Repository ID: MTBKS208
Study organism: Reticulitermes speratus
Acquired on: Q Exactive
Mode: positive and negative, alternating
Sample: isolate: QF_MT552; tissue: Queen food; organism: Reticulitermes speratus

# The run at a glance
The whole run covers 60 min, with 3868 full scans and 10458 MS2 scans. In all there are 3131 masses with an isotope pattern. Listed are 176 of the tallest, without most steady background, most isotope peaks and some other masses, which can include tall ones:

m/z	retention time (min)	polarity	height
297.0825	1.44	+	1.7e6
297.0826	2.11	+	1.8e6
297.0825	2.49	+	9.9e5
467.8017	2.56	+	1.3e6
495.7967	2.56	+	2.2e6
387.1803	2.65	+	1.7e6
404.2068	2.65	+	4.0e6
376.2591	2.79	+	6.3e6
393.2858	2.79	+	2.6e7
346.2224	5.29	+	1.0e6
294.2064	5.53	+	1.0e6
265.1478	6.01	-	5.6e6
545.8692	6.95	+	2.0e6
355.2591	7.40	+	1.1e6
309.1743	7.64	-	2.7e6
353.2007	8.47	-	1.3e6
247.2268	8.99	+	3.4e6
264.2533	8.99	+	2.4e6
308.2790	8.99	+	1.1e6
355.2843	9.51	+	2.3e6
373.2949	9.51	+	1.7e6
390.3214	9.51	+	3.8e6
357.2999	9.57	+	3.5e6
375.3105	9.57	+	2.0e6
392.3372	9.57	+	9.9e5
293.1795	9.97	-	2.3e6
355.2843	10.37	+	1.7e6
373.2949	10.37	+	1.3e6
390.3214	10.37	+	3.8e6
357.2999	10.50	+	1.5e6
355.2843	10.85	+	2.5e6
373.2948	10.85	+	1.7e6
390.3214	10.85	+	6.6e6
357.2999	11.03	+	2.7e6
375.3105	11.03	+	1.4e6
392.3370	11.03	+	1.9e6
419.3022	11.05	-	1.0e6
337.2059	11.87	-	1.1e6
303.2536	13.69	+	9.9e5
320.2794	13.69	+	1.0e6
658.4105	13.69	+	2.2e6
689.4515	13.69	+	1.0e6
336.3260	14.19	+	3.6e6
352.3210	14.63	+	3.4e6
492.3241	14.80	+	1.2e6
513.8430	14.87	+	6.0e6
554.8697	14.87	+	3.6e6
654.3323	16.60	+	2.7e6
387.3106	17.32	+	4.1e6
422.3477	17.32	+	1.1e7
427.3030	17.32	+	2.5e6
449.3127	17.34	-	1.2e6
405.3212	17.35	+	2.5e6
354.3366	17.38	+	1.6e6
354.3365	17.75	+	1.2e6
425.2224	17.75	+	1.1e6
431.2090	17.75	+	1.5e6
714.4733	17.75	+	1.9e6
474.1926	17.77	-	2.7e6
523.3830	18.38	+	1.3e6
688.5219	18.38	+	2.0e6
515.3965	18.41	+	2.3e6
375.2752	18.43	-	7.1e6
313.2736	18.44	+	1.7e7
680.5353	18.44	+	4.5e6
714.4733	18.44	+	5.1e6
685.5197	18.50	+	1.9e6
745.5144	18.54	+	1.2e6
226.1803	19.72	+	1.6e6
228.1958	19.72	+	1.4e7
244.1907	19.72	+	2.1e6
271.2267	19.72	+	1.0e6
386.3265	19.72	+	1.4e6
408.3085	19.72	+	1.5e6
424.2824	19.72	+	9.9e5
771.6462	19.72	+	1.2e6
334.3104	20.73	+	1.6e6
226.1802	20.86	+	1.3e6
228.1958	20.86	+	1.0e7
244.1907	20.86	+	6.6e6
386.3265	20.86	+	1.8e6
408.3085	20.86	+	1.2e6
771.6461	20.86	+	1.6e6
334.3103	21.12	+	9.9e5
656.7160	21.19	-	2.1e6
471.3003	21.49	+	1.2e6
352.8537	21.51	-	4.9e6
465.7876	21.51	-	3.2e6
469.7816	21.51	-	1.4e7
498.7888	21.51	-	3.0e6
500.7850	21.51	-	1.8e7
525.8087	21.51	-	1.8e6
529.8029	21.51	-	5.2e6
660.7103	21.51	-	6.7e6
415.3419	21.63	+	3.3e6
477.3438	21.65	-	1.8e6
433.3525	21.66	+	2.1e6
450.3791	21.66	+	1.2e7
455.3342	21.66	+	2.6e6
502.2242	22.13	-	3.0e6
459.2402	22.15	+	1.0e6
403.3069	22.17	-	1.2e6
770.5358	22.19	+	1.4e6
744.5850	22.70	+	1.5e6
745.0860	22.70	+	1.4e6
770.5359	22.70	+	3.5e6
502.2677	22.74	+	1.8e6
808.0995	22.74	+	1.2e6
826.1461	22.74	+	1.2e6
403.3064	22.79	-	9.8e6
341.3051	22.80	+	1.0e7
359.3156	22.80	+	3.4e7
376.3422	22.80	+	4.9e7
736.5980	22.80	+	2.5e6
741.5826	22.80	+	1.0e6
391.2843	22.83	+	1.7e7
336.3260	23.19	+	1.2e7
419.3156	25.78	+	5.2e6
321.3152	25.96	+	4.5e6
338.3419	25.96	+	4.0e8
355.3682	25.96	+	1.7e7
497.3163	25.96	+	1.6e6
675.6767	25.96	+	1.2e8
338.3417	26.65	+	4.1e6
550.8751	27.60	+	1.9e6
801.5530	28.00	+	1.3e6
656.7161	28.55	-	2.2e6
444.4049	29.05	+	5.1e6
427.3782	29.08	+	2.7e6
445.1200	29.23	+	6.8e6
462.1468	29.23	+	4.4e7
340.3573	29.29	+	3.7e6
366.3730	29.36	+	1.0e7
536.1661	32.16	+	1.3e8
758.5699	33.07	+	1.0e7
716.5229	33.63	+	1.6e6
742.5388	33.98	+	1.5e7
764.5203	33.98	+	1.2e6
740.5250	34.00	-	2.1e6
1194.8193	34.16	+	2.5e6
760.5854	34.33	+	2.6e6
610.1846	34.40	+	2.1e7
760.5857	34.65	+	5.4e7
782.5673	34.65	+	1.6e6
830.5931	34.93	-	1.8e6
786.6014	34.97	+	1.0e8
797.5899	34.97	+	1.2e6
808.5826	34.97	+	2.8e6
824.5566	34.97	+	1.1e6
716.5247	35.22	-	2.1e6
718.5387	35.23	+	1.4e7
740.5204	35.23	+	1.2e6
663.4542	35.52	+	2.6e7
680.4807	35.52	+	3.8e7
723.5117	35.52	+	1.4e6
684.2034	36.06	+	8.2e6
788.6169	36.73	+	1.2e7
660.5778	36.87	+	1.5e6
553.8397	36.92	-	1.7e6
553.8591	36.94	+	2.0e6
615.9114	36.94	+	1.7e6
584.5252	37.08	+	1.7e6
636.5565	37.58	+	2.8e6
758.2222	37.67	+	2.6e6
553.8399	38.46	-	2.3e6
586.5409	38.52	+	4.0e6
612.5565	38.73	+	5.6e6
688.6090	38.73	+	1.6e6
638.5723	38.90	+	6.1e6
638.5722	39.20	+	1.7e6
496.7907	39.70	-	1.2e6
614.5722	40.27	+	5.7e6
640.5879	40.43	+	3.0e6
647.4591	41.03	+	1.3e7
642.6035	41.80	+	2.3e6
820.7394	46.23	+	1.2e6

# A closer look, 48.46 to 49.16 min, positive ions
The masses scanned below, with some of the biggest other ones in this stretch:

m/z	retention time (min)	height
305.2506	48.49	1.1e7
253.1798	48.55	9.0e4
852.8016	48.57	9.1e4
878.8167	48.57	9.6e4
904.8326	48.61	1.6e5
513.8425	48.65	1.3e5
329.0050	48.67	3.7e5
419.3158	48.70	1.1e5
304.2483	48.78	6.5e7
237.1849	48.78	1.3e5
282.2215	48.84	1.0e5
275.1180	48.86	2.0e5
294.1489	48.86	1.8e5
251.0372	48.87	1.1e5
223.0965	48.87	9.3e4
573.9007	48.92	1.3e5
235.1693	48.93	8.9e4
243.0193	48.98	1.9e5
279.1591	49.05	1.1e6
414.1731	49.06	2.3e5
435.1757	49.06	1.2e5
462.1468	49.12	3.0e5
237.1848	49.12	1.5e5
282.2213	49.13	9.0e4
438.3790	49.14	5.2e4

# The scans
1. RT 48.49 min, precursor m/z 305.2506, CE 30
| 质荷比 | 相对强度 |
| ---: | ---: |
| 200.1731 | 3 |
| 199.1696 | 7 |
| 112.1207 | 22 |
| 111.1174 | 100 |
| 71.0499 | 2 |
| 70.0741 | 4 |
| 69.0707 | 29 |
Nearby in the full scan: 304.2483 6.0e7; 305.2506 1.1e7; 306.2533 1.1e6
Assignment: Tentatively 2,2,4-Trimethyl-1,3-pentadienol diisobutyrate, CC(C)C(=O)OCC(C)(C)C(OC(=O)C(C)C)C(C)C (C16H30O4, [M+NH4]+). The selected precursor is its M+1 isotope peak.

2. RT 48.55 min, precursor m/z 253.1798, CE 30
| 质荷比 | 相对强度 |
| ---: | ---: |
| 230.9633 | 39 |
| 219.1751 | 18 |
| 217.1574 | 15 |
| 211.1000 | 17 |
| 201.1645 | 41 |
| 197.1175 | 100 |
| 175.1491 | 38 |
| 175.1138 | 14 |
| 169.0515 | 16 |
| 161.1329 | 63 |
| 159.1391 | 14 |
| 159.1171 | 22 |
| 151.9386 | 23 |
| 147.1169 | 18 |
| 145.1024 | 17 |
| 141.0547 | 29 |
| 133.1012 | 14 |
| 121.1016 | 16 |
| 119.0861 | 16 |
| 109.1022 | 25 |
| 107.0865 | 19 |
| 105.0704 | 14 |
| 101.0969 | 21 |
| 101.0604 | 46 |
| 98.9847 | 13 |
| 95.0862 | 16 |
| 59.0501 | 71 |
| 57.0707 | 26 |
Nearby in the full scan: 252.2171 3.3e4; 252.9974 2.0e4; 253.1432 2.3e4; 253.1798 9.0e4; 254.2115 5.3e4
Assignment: Likely formula C15H24O3 ([M+H]+, ion C15H25O3+).
Annotated peaks:
- 57.0707 C4H9+
- 59.0501 C3H7O+
- 95.0862 C7H11+
- 101.0604 C5H9O2+
- 101.0969 C6H13O+
- 105.0704 C8H9+
- 107.0865 C8H11+
- 109.1022 C8H13+
- 119.0861 C9H11+
- 121.1016 C9H13+
- 133.1012 C10H13+
- 141.0547 C7H9O3+
- 147.1169 C11H15+
- 159.1171 C12H15+
- 159.1391 C9H19O2+ (loss of C6H6O)
- 161.1329 C12H17+ (loss of C3H8O3)
- 175.1491 C13H19+ (loss of C2H6O3)
- 197.1175 C11H17O3+ (loss of C4H8)

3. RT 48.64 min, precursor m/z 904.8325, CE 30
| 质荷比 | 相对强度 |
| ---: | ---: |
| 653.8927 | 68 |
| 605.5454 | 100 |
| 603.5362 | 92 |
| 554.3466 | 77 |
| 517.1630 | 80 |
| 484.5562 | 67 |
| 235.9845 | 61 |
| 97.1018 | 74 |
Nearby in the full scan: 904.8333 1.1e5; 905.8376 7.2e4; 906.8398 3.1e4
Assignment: Ion formula probably C57H110NO6+. Some main peaks are unassigned, so the spectrum may be mixed.

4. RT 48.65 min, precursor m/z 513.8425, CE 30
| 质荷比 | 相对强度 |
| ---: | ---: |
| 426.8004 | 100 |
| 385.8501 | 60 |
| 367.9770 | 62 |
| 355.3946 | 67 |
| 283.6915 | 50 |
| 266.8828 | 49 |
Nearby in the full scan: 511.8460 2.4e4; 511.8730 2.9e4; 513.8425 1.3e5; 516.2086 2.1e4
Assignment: Reads as inorganic or metal-containing ion.

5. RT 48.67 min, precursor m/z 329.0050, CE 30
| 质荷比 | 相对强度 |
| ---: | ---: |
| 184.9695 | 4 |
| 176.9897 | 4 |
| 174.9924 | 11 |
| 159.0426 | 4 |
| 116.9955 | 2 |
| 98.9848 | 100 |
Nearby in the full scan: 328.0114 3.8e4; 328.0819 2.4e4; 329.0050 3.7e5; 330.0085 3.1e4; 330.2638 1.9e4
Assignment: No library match. Formula candidates: C6H11N4O8P2+ 0.09.

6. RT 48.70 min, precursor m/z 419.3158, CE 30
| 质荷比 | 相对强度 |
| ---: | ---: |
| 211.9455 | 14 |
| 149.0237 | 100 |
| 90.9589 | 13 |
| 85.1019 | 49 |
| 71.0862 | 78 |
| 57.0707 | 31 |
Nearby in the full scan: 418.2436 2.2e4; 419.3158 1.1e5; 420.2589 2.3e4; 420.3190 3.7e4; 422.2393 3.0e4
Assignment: Likely formula C26H42O4 ([M+H]+, ion C26H43O4+). Class: Benzene and substituted derivatives.
Annotated peaks:
- 57.0707 C4H9+
- 71.0862 C5H11+
- 85.1019 C6H13+
- 149.0237 C8H5O3+

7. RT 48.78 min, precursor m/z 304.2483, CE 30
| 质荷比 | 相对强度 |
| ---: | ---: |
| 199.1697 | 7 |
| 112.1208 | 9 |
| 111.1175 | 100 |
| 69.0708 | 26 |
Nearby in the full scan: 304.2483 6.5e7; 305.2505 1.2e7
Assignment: Likely 2,2,4-Trimethyl-1,3-pentadienol diisobutyrate, CC(C)C(=O)OCC(C)(C)C(OC(=O)C(C)C)C(C)C (C16H30O4, [M+NH4]+). Class: Carboxylic acids and derivatives.
Possible structures for C16H30O4 [M+NH4]+ (probability):
- 2,2,4-Trimethyl-1,3-pentadienol diisobutyrate, CC(C)C(=O)OCC(C)(C)C(OC(=O)C(C)C)C(C)C, p=0.87
- (3-butanoyloxy-2,2,4-trimethylpentyl) butanoate, CCCC(=O)OCC(C)(C)C(OC(=O)CCC)C(C)C, p=0.04
- other, p=0.09
Annotated peaks:
- 69.0708 C5H9+
- 111.1175 C8H15+
- 199.1697 C12H23O2+

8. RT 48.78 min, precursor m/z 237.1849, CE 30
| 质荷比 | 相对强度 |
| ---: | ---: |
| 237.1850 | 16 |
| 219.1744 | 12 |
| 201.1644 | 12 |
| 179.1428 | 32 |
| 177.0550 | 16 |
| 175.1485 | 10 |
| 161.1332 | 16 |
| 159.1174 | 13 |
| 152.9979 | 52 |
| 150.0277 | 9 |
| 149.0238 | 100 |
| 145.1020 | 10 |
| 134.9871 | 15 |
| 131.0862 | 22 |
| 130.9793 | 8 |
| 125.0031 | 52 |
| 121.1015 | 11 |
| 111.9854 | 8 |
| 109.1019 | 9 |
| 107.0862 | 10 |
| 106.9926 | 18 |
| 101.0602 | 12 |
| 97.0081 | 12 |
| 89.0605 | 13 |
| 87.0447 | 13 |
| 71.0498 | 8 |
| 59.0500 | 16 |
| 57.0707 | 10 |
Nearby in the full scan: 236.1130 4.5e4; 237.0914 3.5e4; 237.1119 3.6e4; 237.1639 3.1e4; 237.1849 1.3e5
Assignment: Likely formula C15H24O2 ([M+H]+, ion C15H25O2+). Some main peaks are unassigned, so the spectrum may be mixed. The spectrum may be mixed.

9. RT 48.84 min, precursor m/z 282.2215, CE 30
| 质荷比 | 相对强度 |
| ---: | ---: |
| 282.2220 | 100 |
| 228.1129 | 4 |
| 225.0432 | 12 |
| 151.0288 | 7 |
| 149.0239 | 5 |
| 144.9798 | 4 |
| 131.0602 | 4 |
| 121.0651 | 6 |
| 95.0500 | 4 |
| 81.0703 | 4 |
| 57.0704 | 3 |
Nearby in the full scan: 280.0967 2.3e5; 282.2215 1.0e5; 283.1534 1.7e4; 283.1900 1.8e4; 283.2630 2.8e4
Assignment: Reads as siloxane background ion. A better scan would help confirm this.

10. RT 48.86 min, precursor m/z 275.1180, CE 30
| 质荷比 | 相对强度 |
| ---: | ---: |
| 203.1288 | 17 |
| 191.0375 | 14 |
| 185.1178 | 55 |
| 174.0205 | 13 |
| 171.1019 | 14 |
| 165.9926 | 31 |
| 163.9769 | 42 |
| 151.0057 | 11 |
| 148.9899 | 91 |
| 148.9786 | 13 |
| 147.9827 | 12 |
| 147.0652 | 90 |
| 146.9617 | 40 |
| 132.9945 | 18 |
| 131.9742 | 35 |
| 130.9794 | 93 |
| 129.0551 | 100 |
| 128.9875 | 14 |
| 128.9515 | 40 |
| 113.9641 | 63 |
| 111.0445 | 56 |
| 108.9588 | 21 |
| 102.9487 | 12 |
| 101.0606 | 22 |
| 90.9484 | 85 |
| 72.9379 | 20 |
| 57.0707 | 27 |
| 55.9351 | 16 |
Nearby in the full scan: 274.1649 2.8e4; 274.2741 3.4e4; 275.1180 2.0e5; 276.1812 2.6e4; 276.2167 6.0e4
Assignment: Likely iron adduct ion: FeC11H25NO3+.

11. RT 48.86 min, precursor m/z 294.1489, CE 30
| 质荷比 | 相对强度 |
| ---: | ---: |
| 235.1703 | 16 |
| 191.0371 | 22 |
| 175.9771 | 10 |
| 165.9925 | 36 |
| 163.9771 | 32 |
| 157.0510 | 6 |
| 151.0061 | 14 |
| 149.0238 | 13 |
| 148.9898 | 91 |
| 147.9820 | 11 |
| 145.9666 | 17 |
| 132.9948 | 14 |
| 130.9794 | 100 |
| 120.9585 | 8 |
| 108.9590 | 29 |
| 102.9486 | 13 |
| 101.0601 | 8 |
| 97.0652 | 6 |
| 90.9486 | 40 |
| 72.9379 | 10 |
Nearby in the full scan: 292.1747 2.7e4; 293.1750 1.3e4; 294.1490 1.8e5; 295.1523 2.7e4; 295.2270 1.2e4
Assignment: Likely iron adduct ion: FeC12H30O4+.

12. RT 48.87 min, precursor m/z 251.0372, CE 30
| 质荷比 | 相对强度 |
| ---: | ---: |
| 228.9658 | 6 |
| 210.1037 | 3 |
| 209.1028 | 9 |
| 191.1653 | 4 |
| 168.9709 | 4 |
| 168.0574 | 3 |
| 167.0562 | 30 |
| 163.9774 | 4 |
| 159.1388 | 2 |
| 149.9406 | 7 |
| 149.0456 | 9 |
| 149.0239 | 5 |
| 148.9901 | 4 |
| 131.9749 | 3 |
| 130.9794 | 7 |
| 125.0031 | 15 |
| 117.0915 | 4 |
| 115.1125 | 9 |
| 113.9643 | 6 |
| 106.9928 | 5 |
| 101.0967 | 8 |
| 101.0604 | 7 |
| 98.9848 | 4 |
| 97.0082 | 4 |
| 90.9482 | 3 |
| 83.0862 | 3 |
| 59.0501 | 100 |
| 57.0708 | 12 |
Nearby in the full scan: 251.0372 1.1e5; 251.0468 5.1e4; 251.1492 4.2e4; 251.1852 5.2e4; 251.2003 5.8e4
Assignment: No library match. Formula: undetermined. The spectrum may be mixed.

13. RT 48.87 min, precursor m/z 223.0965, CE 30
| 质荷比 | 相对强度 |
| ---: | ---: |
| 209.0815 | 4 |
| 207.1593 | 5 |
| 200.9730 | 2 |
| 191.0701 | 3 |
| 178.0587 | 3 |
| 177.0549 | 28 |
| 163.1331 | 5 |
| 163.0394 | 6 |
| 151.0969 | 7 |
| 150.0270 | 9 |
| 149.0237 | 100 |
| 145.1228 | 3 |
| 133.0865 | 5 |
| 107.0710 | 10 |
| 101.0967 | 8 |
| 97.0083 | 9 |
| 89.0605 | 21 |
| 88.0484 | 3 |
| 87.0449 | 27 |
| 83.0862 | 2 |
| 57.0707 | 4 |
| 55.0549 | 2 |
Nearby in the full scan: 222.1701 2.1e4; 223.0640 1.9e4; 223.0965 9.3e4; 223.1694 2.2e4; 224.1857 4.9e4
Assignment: Likely Diethyl phthalate, CCOC(=O)c1ccccc1C(=O)OCC (C12H14O4, [M+H]+). Class: Benzene and substituted derivatives.
Possible structures for C12H14O4 [M+H]+ (probability):
- Diethyl phthalate, CCOC(=O)c1ccccc1C(=O)OCC, p=0.85
- other, p=0.15
Annotated peaks:
- 57.0707 C4H9+
- 87.0449 C4H7O2+
- 89.0605 C4H9O2+
- 107.0710 C4H11O3+
- 149.0237 C8H5O3+ (loss of C4H10O)
- 163.0394 C9H7O3+ (loss of C3H8O)
- 177.0549 C10H9O3+ (loss of C2H6O)
- 209.0815 C11H13O4+ (loss of CH2)

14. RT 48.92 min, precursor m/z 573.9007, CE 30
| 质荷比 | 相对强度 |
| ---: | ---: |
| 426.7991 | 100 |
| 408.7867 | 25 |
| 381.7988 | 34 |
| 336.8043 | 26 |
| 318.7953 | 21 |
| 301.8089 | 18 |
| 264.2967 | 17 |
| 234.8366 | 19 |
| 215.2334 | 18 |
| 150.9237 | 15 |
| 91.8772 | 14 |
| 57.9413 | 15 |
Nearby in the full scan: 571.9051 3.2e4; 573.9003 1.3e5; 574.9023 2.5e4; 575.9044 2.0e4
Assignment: Reads as inorganic or metal-containing ion.

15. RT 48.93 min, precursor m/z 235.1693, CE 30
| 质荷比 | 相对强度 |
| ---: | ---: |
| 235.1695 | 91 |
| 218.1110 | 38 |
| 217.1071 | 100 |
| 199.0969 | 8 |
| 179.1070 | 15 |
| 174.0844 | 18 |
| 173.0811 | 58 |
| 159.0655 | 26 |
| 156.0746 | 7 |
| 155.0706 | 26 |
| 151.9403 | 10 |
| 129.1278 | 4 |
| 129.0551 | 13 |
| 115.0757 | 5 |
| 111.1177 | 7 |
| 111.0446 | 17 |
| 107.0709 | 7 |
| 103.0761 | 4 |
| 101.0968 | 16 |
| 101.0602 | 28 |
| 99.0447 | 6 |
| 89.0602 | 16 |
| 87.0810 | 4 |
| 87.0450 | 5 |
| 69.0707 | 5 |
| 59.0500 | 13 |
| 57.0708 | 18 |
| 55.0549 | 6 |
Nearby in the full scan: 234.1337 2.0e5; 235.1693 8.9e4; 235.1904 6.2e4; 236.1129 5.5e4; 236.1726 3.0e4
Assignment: Ion formula probably C15H23O2+. The call may need more than this one scan. Some main peaks are unassigned, so the spectrum may be mixed. The spectrum may be mixed.

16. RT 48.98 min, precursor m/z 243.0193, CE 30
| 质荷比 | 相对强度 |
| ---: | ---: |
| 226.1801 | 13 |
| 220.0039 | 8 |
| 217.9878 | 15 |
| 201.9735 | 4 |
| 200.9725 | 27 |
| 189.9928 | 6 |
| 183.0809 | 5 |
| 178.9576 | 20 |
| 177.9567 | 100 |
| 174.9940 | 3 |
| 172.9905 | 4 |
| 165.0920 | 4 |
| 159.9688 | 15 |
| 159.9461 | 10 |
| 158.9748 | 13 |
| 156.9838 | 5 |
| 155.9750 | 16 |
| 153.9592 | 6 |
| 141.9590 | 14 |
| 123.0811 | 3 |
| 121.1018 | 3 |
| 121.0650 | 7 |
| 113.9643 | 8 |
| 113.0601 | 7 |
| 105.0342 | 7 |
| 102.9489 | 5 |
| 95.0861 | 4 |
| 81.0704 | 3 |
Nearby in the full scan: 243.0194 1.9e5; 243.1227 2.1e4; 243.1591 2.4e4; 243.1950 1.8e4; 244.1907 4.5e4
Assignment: Reads as inorganic or metal-containing ion.

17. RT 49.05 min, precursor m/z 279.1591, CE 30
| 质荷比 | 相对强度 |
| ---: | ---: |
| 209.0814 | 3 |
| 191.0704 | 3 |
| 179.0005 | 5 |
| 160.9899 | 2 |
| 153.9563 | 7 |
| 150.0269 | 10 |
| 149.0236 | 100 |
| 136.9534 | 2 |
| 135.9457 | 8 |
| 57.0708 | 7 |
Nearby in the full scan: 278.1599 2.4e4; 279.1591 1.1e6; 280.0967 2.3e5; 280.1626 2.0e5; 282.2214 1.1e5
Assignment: Ion formula probably C16H23O4+. The call may need more than this one scan.
Annotated peaks:
- 57.0708 C4H9+
- 149.0236 C8H5O3+

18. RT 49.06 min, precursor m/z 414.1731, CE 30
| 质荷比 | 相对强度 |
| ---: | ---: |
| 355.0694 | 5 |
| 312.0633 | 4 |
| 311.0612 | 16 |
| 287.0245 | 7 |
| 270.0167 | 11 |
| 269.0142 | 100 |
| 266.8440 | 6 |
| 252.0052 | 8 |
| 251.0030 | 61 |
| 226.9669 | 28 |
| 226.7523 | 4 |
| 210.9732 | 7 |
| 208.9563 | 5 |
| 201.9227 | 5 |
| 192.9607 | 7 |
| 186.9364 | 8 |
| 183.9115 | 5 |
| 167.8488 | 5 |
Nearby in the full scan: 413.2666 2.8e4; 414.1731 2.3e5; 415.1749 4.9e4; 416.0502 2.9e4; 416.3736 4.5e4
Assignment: Likely iron adduct ion: FeC16H38O6S+.

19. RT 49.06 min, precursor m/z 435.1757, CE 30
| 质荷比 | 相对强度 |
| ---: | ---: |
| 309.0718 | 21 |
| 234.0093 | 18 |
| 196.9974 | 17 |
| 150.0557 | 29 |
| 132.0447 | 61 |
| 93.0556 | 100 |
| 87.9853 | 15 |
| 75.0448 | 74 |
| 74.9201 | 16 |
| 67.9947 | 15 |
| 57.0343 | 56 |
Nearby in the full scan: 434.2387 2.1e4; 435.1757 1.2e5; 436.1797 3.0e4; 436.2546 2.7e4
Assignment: Ion formula probably C21H27N2O8+.
Possible structures for C21H26N2O8 [M+H]+ (probability):
- O=C(Nc1ccc(Cc2ccc(NC(=O)OCC(O)CO)cc2)cc1)OCC(O)CO (in silico), p=0.18
- other, p=0.82
Annotated peaks:
- 57.0343 C3H5O+
- 75.0448 C3H7O2+
- 93.0556 C3H9O3+
- 132.0447 C8H6NO+
- 150.0557 C8H8NO2+
- 309.0718 C13H13N2O7+

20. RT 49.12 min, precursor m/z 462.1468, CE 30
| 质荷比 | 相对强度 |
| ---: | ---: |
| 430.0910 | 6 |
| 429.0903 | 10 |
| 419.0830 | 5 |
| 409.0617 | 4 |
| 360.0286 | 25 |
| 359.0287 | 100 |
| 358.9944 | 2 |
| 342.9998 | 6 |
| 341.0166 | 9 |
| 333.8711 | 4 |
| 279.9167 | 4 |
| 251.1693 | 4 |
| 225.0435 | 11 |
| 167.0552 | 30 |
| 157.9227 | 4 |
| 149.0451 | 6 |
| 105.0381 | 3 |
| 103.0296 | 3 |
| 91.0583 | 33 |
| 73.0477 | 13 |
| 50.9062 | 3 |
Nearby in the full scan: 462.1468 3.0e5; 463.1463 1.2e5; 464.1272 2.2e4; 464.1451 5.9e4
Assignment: Reads as siloxane background ion.

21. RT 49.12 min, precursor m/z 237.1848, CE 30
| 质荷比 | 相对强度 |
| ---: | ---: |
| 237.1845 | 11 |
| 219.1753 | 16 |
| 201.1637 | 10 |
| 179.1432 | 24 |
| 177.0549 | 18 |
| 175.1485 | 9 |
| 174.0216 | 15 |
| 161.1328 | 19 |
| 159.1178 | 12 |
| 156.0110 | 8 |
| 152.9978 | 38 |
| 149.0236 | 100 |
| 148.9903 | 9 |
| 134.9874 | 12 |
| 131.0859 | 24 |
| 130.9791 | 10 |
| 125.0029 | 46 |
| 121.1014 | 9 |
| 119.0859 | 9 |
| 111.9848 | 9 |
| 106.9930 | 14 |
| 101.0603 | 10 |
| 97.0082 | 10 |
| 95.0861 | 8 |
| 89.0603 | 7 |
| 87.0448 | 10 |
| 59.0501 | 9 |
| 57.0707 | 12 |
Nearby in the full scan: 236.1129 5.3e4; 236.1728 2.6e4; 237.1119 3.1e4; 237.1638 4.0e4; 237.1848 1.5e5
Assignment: Likely formula C15H24O2 ([M+H]+, ion C15H25O2+). Some main peaks are unassigned, so the spectrum may be mixed.

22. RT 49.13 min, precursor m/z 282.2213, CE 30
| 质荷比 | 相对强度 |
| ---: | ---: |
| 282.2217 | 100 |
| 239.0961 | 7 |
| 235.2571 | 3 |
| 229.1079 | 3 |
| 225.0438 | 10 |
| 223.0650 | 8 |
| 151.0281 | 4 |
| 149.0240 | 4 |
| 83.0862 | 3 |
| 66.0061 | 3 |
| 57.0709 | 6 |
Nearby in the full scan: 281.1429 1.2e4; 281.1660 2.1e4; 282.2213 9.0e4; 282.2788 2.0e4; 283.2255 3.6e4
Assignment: Reads as siloxane background ion. A better scan would help confirm this.

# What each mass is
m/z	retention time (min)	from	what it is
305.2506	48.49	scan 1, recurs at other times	perhaps an isotope peak of C16H34NO4+ (perhaps background, or a peak's tail)
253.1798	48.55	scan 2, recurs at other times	probably C15H24O3 [M+H]+ (perhaps background, or a peak's tail)
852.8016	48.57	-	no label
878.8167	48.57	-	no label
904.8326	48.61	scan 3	tentatively C57H110NO6+ (the spectrum may be mixed)
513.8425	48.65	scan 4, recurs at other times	probably an inorganic or metal-containing ion (perhaps background, or a peak's tail)
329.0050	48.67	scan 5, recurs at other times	no label (perhaps background, or a peak's tail)
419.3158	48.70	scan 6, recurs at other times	probably C26H42O4 [M+H]+ (perhaps background, or a peak's tail)
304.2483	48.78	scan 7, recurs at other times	likely 2,2,4-Trimethyl-1,3-pentadienol diisobutyrate, C16H30O4 [M+NH4]+, usually a lab contaminant (perhaps background, or a peak's tail)
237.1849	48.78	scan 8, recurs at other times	probably C15H24O2 [M+H]+ (the spectrum may be mixed) (perhaps background, or a peak's tail)
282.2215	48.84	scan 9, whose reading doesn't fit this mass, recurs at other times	no label (perhaps background, or a peak's tail)
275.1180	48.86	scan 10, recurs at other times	probably an iron adduct ion (perhaps background, or a peak's tail)
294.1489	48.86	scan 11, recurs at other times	probably an iron adduct ion (perhaps background, or a peak's tail)
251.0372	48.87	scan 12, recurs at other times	no label (perhaps background, or a peak's tail)
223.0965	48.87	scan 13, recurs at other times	likely Diethyl phthalate, C12H14O4 [M+H]+, usually a lab contaminant (perhaps background, or a peak's tail)
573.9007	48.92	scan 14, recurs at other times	probably an inorganic or metal-containing ion (perhaps background, or a peak's tail)
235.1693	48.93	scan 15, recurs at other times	tentatively C15H23O2+ (the spectrum may be mixed) (perhaps background, or a peak's tail)
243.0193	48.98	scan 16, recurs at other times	probably an inorganic or metal-containing ion (perhaps background, or a peak's tail)
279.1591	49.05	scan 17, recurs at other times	tentatively C16H23O4+ (perhaps background, or a peak's tail)
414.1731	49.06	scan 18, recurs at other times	probably an iron adduct ion (perhaps background, or a peak's tail)
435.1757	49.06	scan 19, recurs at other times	tentatively C21H27N2O8+ (perhaps background, or a peak's tail)
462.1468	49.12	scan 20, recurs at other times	probably a siloxane background ion (perhaps background, or a peak's tail)
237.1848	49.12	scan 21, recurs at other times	probably C15H24O2 [M+H]+ (the spectrum may be mixed) (perhaps background, or a peak's tail)
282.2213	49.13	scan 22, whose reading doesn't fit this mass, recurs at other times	no label (perhaps background, or a peak's tail)
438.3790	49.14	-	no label